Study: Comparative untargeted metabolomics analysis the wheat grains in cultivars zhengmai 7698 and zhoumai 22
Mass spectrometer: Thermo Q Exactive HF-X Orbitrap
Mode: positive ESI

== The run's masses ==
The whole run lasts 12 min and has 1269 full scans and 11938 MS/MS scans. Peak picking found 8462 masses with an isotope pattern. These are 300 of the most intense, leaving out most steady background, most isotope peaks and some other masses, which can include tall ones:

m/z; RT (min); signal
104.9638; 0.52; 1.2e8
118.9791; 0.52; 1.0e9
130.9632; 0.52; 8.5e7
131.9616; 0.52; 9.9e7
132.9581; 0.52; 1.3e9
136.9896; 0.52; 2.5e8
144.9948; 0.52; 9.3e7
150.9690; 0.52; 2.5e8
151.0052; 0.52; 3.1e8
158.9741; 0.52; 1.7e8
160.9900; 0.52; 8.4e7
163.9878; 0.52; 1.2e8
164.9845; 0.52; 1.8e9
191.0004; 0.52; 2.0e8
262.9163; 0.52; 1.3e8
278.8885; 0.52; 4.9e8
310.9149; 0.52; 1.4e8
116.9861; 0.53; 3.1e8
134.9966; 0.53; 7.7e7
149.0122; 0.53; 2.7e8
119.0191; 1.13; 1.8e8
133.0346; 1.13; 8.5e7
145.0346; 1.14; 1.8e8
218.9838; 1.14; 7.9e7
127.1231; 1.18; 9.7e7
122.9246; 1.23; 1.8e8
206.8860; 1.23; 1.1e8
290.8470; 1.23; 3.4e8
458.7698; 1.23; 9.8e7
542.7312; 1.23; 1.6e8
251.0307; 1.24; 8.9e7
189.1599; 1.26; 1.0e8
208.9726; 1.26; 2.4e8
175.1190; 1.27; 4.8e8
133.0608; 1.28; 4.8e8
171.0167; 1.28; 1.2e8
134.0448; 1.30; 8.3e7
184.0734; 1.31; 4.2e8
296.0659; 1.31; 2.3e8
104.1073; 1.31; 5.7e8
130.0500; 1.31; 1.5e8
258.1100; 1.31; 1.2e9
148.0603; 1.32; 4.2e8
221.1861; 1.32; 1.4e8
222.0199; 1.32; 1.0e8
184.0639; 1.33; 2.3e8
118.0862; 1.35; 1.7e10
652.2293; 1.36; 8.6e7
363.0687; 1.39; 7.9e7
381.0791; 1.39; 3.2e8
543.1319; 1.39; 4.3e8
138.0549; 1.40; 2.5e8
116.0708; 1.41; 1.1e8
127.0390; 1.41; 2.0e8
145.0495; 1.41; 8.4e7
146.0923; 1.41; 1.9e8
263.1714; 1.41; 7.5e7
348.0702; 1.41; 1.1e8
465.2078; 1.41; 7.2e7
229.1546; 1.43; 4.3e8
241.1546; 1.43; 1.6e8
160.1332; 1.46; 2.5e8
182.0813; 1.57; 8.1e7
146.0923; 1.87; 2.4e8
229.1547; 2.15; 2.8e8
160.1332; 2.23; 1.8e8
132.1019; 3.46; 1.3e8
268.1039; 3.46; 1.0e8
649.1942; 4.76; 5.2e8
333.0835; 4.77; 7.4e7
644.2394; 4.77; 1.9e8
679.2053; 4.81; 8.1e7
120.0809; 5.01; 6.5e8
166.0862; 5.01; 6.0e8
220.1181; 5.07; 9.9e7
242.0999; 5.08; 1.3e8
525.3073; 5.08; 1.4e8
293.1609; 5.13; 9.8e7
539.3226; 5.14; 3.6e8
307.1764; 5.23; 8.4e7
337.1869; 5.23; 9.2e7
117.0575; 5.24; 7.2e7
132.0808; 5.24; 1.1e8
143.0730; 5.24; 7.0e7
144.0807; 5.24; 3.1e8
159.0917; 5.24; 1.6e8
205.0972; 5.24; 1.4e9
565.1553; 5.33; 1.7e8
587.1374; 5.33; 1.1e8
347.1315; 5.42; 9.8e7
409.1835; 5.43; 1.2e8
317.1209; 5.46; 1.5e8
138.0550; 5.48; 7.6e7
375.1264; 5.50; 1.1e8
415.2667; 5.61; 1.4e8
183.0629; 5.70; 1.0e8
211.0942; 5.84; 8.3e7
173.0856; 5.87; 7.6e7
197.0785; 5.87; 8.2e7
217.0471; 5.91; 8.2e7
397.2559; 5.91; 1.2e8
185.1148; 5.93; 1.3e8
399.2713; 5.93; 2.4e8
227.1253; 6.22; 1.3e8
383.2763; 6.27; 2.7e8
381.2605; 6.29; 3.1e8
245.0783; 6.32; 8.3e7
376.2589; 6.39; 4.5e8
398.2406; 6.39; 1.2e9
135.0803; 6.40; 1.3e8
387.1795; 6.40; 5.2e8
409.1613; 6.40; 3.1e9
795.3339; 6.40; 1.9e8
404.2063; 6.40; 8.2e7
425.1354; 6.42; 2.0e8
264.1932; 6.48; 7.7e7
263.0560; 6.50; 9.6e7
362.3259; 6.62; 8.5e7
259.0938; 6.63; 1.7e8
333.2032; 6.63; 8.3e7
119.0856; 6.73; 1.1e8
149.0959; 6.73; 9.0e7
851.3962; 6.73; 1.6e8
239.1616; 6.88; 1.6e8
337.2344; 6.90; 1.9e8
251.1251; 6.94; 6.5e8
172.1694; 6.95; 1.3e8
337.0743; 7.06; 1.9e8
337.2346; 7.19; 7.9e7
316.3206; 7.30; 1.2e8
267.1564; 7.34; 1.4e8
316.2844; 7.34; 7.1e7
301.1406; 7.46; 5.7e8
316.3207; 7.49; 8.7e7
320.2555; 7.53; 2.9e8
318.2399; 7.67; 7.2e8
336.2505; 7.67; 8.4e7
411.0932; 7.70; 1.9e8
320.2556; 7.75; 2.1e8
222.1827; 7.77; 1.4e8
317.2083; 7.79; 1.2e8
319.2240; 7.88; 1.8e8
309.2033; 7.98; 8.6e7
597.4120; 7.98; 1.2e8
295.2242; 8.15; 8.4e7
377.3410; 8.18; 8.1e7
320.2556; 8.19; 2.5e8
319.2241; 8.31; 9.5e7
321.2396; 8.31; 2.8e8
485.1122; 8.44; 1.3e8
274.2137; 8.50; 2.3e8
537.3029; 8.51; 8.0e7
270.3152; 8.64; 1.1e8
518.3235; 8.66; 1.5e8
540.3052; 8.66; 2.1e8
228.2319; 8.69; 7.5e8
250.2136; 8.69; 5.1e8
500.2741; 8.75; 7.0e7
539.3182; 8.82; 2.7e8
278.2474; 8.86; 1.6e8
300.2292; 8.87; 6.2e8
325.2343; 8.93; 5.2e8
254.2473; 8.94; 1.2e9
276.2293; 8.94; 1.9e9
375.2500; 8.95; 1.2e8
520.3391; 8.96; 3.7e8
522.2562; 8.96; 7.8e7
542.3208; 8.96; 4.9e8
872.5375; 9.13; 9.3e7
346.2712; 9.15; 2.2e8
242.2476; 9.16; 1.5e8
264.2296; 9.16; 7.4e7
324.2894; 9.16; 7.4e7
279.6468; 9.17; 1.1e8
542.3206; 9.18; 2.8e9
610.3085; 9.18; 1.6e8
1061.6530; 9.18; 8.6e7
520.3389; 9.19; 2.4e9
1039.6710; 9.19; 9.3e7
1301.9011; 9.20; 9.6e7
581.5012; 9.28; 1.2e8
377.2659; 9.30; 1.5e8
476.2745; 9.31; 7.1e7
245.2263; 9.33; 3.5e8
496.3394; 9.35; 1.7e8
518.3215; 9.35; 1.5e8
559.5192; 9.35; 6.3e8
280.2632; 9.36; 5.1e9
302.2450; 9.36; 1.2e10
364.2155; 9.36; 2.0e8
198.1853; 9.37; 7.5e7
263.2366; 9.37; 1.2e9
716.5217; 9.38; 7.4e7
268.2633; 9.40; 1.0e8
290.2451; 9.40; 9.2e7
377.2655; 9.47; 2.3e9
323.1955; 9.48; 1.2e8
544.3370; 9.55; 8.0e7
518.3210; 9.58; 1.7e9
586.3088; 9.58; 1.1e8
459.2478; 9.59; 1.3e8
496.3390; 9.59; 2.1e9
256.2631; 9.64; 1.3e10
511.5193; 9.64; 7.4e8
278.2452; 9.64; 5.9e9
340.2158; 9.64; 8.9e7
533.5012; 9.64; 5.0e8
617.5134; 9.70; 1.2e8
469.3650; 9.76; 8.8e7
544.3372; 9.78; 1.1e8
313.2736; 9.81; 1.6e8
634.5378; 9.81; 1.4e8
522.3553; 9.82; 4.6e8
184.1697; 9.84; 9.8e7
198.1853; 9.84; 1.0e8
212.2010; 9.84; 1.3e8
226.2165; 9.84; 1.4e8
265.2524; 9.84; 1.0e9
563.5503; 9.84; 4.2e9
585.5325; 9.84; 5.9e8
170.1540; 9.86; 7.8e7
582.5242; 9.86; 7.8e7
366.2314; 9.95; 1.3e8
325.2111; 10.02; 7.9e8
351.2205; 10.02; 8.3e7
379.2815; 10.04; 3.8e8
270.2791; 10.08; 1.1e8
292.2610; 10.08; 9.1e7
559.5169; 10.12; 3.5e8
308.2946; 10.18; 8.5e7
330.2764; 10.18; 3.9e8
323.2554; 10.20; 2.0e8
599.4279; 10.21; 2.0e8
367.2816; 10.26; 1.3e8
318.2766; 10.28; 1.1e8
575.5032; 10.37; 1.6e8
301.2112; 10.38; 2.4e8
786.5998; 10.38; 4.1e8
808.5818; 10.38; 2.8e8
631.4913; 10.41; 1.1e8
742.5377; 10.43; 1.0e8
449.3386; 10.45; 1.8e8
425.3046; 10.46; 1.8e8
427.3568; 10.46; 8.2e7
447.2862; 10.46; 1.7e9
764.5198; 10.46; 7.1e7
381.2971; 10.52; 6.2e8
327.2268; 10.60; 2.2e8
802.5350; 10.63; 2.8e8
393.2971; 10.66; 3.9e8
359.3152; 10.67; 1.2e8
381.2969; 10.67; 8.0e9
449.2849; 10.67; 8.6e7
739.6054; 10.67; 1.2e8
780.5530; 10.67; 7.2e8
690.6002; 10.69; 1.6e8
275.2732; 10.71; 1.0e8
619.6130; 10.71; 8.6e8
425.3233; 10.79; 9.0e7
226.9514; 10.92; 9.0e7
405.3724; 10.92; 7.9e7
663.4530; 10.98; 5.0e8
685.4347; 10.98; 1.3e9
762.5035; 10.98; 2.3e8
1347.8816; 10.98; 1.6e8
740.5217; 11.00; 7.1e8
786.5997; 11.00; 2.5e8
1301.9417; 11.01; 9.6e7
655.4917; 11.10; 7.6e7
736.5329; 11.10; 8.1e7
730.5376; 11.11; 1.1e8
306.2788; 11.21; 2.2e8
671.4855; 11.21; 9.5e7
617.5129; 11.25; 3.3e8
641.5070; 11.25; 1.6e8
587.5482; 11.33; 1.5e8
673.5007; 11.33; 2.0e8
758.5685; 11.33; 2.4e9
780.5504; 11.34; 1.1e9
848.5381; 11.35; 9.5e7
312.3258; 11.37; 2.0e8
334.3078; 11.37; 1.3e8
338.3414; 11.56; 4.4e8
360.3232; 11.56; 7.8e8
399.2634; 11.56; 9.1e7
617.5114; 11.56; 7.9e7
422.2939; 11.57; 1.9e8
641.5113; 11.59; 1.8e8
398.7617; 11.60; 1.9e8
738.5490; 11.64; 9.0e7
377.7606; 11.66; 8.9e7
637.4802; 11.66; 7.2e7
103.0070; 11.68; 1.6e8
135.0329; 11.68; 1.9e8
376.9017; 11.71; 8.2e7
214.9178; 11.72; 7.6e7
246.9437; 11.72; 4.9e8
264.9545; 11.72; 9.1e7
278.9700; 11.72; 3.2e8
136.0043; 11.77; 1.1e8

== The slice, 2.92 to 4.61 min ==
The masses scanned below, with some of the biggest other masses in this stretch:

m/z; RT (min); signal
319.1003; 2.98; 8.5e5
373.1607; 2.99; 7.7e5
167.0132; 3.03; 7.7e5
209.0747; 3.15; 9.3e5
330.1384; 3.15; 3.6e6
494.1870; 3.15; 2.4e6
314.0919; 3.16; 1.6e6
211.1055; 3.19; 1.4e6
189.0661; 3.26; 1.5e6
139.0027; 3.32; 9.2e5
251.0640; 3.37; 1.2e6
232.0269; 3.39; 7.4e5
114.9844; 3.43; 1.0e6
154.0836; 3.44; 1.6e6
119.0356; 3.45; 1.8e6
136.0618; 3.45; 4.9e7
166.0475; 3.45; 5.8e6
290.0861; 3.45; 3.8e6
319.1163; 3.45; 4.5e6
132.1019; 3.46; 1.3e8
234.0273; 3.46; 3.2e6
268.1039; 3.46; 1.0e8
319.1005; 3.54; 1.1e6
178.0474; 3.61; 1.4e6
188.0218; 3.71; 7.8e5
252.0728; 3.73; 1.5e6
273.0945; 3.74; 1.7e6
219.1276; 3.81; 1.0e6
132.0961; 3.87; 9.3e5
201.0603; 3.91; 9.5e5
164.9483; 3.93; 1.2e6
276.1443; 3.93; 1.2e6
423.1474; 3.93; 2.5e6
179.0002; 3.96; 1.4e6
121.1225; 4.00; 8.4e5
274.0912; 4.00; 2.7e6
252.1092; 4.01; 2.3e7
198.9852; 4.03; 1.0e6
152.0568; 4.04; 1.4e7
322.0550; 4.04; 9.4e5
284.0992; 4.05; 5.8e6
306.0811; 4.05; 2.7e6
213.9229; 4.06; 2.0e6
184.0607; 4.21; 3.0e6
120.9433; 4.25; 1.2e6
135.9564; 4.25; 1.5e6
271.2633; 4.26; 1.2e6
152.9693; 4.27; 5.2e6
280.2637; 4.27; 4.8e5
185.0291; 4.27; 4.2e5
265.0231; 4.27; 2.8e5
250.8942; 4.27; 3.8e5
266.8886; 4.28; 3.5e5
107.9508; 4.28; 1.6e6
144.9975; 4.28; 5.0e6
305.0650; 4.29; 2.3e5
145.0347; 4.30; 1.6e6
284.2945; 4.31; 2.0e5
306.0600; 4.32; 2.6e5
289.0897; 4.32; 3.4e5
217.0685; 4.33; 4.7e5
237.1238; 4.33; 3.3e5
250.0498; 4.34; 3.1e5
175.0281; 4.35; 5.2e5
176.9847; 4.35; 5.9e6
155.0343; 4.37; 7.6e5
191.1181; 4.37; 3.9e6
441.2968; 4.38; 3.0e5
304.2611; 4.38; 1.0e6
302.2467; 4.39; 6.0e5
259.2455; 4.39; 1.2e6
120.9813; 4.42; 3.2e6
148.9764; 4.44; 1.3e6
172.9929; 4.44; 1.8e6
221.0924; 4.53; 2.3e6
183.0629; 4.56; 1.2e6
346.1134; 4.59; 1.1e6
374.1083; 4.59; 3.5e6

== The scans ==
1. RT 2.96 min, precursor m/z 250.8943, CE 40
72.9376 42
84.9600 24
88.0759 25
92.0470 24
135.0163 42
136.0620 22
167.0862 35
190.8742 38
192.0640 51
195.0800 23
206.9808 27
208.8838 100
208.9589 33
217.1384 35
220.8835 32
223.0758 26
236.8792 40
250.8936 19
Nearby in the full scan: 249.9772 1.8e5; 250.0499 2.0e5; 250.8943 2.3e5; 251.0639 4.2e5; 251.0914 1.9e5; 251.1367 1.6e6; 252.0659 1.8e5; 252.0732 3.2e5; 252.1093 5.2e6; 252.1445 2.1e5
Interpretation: Reads as inorganic or metal-containing ion. The spectrum may be mixed.

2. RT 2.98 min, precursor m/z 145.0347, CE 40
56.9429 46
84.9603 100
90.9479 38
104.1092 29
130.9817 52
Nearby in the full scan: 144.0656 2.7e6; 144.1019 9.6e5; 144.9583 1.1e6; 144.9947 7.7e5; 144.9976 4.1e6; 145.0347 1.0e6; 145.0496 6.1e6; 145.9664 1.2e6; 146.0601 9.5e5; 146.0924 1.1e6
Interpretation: Reads as inorganic or metal-containing ion. The spectrum may be mixed.

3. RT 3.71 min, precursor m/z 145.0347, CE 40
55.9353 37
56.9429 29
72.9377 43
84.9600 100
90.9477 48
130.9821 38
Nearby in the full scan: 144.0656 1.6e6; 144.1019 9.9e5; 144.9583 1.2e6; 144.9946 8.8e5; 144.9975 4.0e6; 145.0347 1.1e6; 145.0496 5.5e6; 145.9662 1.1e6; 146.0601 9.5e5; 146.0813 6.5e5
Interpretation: Reads as inorganic or metal-containing ion. The spectrum may be mixed.

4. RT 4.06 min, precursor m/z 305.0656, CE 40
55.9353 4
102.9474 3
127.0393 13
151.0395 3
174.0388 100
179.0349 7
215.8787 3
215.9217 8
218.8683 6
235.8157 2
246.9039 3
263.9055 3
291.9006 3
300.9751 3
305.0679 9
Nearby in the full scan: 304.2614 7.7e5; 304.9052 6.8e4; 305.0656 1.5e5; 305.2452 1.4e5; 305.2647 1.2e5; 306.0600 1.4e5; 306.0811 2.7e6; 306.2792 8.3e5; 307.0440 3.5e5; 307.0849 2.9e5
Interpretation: Tentative composition C15H13O7+. This ion alone may not settle the call. Much of the strong signal is not assigned to this ion. The spectrum may be mixed.

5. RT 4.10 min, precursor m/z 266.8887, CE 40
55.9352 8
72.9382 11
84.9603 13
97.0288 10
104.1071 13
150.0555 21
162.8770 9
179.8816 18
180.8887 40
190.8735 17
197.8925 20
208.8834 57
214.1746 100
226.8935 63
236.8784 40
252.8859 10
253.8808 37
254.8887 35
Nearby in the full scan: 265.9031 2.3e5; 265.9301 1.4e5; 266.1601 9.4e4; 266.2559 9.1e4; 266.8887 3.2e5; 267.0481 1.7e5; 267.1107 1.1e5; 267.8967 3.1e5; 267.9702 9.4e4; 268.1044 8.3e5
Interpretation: Reads as inorganic or metal-containing ion. The spectrum may be mixed.

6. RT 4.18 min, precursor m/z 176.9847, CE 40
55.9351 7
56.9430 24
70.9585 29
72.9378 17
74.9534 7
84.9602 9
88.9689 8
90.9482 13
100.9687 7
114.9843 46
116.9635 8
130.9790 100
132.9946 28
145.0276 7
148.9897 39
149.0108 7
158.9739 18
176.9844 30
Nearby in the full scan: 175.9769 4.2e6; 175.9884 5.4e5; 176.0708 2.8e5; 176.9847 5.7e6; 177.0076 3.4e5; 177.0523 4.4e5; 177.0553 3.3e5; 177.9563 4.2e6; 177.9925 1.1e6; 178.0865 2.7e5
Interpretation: Reads as inorganic or metal-containing ion.

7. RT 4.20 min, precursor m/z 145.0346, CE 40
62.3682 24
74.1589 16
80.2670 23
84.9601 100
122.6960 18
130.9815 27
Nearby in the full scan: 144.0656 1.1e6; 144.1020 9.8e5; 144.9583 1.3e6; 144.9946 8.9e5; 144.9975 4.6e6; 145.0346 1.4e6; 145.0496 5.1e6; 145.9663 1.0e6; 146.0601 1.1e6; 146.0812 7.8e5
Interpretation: Reads as inorganic or metal-containing ion. This scan alone may not settle the call. The spectrum may be mixed.

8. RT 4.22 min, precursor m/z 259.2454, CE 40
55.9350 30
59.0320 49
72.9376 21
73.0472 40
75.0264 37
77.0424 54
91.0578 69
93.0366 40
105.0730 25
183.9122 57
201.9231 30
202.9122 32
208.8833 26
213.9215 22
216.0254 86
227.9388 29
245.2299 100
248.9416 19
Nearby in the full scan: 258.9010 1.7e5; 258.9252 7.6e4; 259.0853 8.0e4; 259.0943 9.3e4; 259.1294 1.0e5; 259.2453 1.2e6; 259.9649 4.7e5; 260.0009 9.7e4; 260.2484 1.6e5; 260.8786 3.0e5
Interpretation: Unassigned.

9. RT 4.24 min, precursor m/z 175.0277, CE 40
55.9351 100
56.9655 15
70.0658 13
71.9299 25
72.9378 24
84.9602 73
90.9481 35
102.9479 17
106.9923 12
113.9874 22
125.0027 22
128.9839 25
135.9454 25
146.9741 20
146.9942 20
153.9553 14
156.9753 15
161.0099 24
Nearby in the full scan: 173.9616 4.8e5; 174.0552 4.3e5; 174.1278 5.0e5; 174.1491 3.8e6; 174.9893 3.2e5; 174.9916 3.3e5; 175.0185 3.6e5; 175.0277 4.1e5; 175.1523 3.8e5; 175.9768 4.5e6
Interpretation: Reads as inorganic or metal-containing ion. The spectrum may be mixed.

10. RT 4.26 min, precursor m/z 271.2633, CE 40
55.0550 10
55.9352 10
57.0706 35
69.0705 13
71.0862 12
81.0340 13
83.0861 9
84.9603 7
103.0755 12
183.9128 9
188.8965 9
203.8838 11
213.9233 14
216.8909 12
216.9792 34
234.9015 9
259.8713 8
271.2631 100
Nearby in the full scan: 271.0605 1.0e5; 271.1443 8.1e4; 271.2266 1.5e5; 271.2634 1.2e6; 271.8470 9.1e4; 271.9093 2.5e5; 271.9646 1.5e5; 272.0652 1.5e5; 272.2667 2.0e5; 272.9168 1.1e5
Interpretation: Composition C17H35O2+; not identified further.

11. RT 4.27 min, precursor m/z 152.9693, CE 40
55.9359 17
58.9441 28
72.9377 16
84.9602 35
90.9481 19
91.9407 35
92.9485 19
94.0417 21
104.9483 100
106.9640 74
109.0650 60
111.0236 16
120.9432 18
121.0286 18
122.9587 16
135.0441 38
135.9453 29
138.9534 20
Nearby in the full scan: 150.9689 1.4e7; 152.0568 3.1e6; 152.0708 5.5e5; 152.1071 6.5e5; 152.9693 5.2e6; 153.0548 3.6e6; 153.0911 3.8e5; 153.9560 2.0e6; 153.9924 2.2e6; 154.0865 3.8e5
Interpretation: Reads as inorganic or metal-containing ion. The spectrum may be mixed.

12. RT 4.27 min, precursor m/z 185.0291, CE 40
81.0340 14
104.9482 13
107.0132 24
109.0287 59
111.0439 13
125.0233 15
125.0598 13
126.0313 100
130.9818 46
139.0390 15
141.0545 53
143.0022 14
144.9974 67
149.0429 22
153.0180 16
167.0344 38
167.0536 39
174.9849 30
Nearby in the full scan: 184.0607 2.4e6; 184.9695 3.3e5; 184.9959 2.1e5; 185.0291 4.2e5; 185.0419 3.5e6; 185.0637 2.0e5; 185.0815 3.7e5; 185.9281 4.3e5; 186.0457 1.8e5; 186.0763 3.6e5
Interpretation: By mass alone: 81.0340 C5H5O+. The spectrum may be mixed.

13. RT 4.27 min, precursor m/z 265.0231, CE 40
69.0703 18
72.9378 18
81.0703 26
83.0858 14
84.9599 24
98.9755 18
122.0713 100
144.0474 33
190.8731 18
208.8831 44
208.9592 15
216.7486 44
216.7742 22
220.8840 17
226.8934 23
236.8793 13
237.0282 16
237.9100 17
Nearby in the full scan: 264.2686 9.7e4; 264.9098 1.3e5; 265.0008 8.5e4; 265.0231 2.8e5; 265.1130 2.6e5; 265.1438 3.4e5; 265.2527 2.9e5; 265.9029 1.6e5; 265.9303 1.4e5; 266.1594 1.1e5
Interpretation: Not annotated. The spectrum may be mixed.

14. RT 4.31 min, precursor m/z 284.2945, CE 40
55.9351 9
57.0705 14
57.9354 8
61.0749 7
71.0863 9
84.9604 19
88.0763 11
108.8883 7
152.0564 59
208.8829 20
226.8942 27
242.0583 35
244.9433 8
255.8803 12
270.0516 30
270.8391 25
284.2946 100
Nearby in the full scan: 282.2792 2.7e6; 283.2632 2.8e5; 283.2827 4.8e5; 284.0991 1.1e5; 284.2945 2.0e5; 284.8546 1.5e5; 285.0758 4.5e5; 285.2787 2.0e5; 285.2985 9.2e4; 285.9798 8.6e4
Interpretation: Tentative composition C18H38NO+. The call may need more than this one scan. Much of the strong signal is not assigned to this ion. The spectrum may be mixed.

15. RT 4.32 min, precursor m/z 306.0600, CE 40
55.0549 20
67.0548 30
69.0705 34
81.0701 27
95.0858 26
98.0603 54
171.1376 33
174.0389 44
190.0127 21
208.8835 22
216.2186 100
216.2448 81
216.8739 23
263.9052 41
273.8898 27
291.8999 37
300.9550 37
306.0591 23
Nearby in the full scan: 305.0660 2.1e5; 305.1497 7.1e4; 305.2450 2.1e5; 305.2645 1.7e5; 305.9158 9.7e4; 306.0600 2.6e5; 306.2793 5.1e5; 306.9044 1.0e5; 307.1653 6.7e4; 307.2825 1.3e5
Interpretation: Tentative composition C10H13KN5O4+. This ion alone may not settle the call. The spectrum may be mixed.

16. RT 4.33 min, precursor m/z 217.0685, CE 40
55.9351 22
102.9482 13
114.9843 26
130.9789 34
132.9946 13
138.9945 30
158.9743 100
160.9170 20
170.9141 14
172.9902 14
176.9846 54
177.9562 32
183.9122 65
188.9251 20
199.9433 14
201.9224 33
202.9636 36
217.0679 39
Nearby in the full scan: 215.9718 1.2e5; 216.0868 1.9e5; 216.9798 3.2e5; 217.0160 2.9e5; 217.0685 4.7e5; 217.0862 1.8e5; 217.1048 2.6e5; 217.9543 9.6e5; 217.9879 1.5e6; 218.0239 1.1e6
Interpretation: Reads as inorganic or metal-containing ion. The spectrum may be mixed.

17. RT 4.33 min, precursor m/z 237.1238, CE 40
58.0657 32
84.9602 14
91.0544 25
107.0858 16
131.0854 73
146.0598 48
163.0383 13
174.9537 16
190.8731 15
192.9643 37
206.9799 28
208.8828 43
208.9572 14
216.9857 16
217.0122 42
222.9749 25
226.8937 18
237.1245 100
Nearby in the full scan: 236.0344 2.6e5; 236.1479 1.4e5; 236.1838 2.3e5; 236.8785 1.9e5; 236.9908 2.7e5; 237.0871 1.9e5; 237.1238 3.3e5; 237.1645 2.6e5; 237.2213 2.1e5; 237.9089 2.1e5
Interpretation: Precursor loses C3H9NO2 to 146.0598. By mass alone: 131.0854 C10H11+, 107.0858 C8H11+, 91.0544 C7H7+, 58.0657 C3H8N+. The spectrum may be mixed.

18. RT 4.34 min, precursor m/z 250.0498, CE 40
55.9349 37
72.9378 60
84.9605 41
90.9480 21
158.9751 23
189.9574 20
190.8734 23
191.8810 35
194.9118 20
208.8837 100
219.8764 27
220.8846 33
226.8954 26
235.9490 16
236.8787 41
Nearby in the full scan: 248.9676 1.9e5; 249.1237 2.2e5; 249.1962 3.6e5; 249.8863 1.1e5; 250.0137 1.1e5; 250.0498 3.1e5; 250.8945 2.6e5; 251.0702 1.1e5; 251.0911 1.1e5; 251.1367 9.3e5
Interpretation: Reads as inorganic or metal-containing ion. The spectrum may be mixed.

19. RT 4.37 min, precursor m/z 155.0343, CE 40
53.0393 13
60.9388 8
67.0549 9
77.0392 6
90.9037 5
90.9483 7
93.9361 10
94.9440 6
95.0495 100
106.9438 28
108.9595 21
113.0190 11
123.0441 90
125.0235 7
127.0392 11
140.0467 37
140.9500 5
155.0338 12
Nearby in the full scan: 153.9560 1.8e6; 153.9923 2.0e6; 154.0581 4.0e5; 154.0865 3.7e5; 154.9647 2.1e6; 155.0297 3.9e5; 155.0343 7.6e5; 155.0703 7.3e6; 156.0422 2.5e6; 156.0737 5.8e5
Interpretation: Ion C7H7O4+, likely [M+H]+ of C7H6O4; structure open. The spectrum may be mixed.

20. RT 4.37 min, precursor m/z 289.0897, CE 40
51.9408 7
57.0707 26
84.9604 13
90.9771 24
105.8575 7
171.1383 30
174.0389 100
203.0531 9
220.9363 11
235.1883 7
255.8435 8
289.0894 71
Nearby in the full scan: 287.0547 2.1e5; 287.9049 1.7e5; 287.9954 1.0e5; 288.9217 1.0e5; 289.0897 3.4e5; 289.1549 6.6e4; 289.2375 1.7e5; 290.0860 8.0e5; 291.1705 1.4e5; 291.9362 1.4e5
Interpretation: Tentative composition C10H18NaO8+. The call may need more than this one scan. Much of the strong signal is not assigned to this ion. The spectrum may be mixed.

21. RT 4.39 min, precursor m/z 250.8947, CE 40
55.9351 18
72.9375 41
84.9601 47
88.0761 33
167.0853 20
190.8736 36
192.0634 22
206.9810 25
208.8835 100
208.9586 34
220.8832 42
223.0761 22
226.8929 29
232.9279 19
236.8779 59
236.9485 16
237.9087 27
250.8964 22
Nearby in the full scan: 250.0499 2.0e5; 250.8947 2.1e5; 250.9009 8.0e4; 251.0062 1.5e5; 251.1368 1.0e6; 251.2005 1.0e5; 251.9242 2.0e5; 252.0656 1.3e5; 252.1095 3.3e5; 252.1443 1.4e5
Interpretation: Reads as inorganic or metal-containing ion. The spectrum may be mixed.

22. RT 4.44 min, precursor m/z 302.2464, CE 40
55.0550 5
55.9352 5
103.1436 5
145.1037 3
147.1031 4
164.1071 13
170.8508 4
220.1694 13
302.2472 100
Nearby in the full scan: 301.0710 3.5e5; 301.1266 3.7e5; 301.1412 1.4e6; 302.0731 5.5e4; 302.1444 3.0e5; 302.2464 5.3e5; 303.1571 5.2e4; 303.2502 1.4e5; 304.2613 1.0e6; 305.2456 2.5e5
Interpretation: Composition C20H32NO+; not identified further. This scan alone may not settle the call.
Assigned peaks: 55.0550 = C4H7+; 164.1071 = C10H14NO+; 220.1694 = C14H22NO+ (C6H10 lost); 302.2472 = C20H32NO+ precursor

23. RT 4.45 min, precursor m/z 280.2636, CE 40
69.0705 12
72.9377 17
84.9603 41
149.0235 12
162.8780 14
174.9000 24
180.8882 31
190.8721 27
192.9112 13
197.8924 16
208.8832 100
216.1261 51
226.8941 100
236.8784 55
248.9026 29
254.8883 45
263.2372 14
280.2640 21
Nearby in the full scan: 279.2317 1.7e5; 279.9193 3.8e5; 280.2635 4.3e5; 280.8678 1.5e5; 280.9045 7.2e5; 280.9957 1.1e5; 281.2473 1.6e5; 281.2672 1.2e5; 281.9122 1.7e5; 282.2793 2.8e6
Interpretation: By mass alone: 69.0705 C5H9+. The spectrum may be mixed.

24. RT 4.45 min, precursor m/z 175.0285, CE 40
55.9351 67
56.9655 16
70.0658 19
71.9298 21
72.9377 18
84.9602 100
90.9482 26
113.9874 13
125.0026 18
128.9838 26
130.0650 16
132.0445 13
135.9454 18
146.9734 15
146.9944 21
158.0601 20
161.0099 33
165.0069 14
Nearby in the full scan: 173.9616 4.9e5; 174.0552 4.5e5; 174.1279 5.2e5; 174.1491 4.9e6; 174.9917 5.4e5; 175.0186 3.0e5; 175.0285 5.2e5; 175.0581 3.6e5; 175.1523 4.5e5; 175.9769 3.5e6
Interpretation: Reads as inorganic or metal-containing ion. The spectrum may be mixed.

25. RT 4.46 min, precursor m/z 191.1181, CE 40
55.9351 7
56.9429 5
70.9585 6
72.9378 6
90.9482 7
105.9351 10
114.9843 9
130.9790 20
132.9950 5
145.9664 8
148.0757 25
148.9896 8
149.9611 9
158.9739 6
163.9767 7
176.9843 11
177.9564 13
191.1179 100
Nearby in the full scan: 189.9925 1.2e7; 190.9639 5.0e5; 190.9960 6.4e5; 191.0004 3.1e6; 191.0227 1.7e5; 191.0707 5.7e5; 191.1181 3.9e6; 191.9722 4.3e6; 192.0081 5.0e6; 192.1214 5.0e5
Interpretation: Reads as inorganic or metal-containing ion. The spectrum may be mixed.

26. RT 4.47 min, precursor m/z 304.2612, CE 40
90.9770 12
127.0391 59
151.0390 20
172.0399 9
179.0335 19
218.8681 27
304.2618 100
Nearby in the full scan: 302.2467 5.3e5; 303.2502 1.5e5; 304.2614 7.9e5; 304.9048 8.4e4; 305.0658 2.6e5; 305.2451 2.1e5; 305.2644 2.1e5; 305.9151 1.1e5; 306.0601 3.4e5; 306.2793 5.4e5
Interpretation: Composition C18H35NNaO+; not identified further. This ion alone may not settle the call.

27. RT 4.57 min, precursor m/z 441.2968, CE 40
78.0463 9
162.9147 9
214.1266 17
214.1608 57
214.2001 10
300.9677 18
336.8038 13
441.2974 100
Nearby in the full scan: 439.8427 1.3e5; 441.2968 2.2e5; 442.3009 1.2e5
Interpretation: Tentative composition C26H42NaO4+. This ion alone may not settle the call.

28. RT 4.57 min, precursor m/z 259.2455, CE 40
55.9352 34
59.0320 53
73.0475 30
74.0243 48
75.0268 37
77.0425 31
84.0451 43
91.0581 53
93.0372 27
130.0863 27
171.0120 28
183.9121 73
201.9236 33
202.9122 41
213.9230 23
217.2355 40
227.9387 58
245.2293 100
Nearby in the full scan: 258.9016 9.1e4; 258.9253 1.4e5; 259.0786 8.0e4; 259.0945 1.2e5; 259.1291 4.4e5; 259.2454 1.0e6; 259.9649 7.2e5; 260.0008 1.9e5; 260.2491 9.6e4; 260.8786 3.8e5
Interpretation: Precursor loses C2H2O to 217.2355. The spectrum may be mixed.

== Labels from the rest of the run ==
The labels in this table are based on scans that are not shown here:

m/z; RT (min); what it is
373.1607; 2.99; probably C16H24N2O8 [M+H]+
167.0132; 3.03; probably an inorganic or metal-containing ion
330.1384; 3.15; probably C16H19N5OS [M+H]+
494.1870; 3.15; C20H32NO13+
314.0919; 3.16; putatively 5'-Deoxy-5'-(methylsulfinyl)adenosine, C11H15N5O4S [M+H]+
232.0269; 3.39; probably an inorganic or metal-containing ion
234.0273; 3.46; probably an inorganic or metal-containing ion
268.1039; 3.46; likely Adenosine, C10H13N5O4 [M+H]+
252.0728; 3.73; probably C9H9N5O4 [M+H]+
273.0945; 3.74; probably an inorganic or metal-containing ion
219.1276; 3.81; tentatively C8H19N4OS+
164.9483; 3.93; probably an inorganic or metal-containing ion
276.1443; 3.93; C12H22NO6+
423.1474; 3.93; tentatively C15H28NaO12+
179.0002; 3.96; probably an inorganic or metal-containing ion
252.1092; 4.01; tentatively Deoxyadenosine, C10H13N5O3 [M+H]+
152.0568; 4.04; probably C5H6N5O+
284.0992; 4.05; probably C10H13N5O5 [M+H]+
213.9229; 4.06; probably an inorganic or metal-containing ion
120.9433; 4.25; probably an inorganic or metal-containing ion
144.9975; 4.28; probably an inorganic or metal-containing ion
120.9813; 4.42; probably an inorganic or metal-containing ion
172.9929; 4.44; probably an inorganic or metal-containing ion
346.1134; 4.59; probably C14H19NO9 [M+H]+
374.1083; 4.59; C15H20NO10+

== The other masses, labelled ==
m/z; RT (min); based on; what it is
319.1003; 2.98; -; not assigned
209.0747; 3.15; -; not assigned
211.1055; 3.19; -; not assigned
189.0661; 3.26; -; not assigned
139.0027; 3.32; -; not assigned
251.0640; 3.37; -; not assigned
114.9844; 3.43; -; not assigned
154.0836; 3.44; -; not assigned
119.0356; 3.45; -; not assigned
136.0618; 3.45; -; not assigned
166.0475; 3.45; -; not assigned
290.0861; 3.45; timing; probably [M+Na]+ of the molecule that gives 268.1039 (likely Adenosine)
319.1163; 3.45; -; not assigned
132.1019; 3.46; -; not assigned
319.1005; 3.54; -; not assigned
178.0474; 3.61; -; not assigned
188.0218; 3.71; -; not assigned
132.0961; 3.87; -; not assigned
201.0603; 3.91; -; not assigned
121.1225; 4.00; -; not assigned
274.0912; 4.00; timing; probably [M+Na]+ of the molecule that gives 252.1092 (tentatively Deoxyadenosine)
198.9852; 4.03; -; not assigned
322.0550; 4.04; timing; probably [M+K]+ of the molecule that gives 284.0992 (C10H13N5O5)
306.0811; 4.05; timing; probably [M+Na]+ of the molecule that gives 284.0992 (C10H13N5O5)
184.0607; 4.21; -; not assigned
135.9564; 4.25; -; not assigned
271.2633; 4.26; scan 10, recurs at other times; probably C17H35O2+ (perhaps background, or a peak's tail)
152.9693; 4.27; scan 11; probably an inorganic or metal-containing ion
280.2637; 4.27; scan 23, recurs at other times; not assigned (perhaps background, or a peak's tail)
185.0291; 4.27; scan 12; not assigned
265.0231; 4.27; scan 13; not assigned
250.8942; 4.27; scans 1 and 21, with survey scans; probably an isotope peak of 248.9006
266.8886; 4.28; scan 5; probably an inorganic or metal-containing ion
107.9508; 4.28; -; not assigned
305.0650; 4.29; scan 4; tentatively C15H13O7+ (the spectrum may be mixed)
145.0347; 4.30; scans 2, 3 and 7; probably an inorganic or metal-containing ion
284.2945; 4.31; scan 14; tentatively C18H38NO+ (the spectrum may be mixed)
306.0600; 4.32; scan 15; tentatively C10H13KN5O4+ (the spectrum may be mixed)
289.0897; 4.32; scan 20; tentatively C10H18NaO8+ (the spectrum may be mixed)
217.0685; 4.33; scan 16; probably an inorganic or metal-containing ion
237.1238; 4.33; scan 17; not assigned
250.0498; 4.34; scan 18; probably an inorganic or metal-containing ion
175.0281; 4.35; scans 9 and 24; probably an inorganic or metal-containing ion
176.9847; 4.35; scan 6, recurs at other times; probably an inorganic or metal-containing ion (perhaps background, or a peak's tail)
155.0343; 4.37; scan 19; probably C7H6O4 [M+H]+ (the spectrum may be mixed)
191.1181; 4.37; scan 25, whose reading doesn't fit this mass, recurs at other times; not assigned (perhaps background, or a peak's tail)
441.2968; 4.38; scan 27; tentatively C26H42NaO4+
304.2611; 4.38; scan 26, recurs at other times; probably C18H35NNaO+ (perhaps background, or a peak's tail)
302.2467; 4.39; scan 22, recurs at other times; probably C20H32NO+ (perhaps background, or a peak's tail)
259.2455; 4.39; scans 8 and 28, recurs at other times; not assigned (perhaps background, or a peak's tail)
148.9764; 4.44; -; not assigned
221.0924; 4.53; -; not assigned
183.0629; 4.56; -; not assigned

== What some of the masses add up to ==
- At 3.46 min, 2 masses probably come from one molecule, likely Adenosine (C10H13N5O4): 268.1039 [M+H]+ and 290.0861 [M+Na]+.
- At 4.01 min, 2 masses probably come from one molecule, tentatively Deoxyadenosine (C10H13N5O3): 252.1092 [M+H]+ and 274.0912 [M+Na]+.
- At 4.05 min, 3 masses probably come from one molecule, C10H13N5O5: 284.0992 [M+H]+, 306.0811 [M+Na]+ and 322.0550 [M+K]+.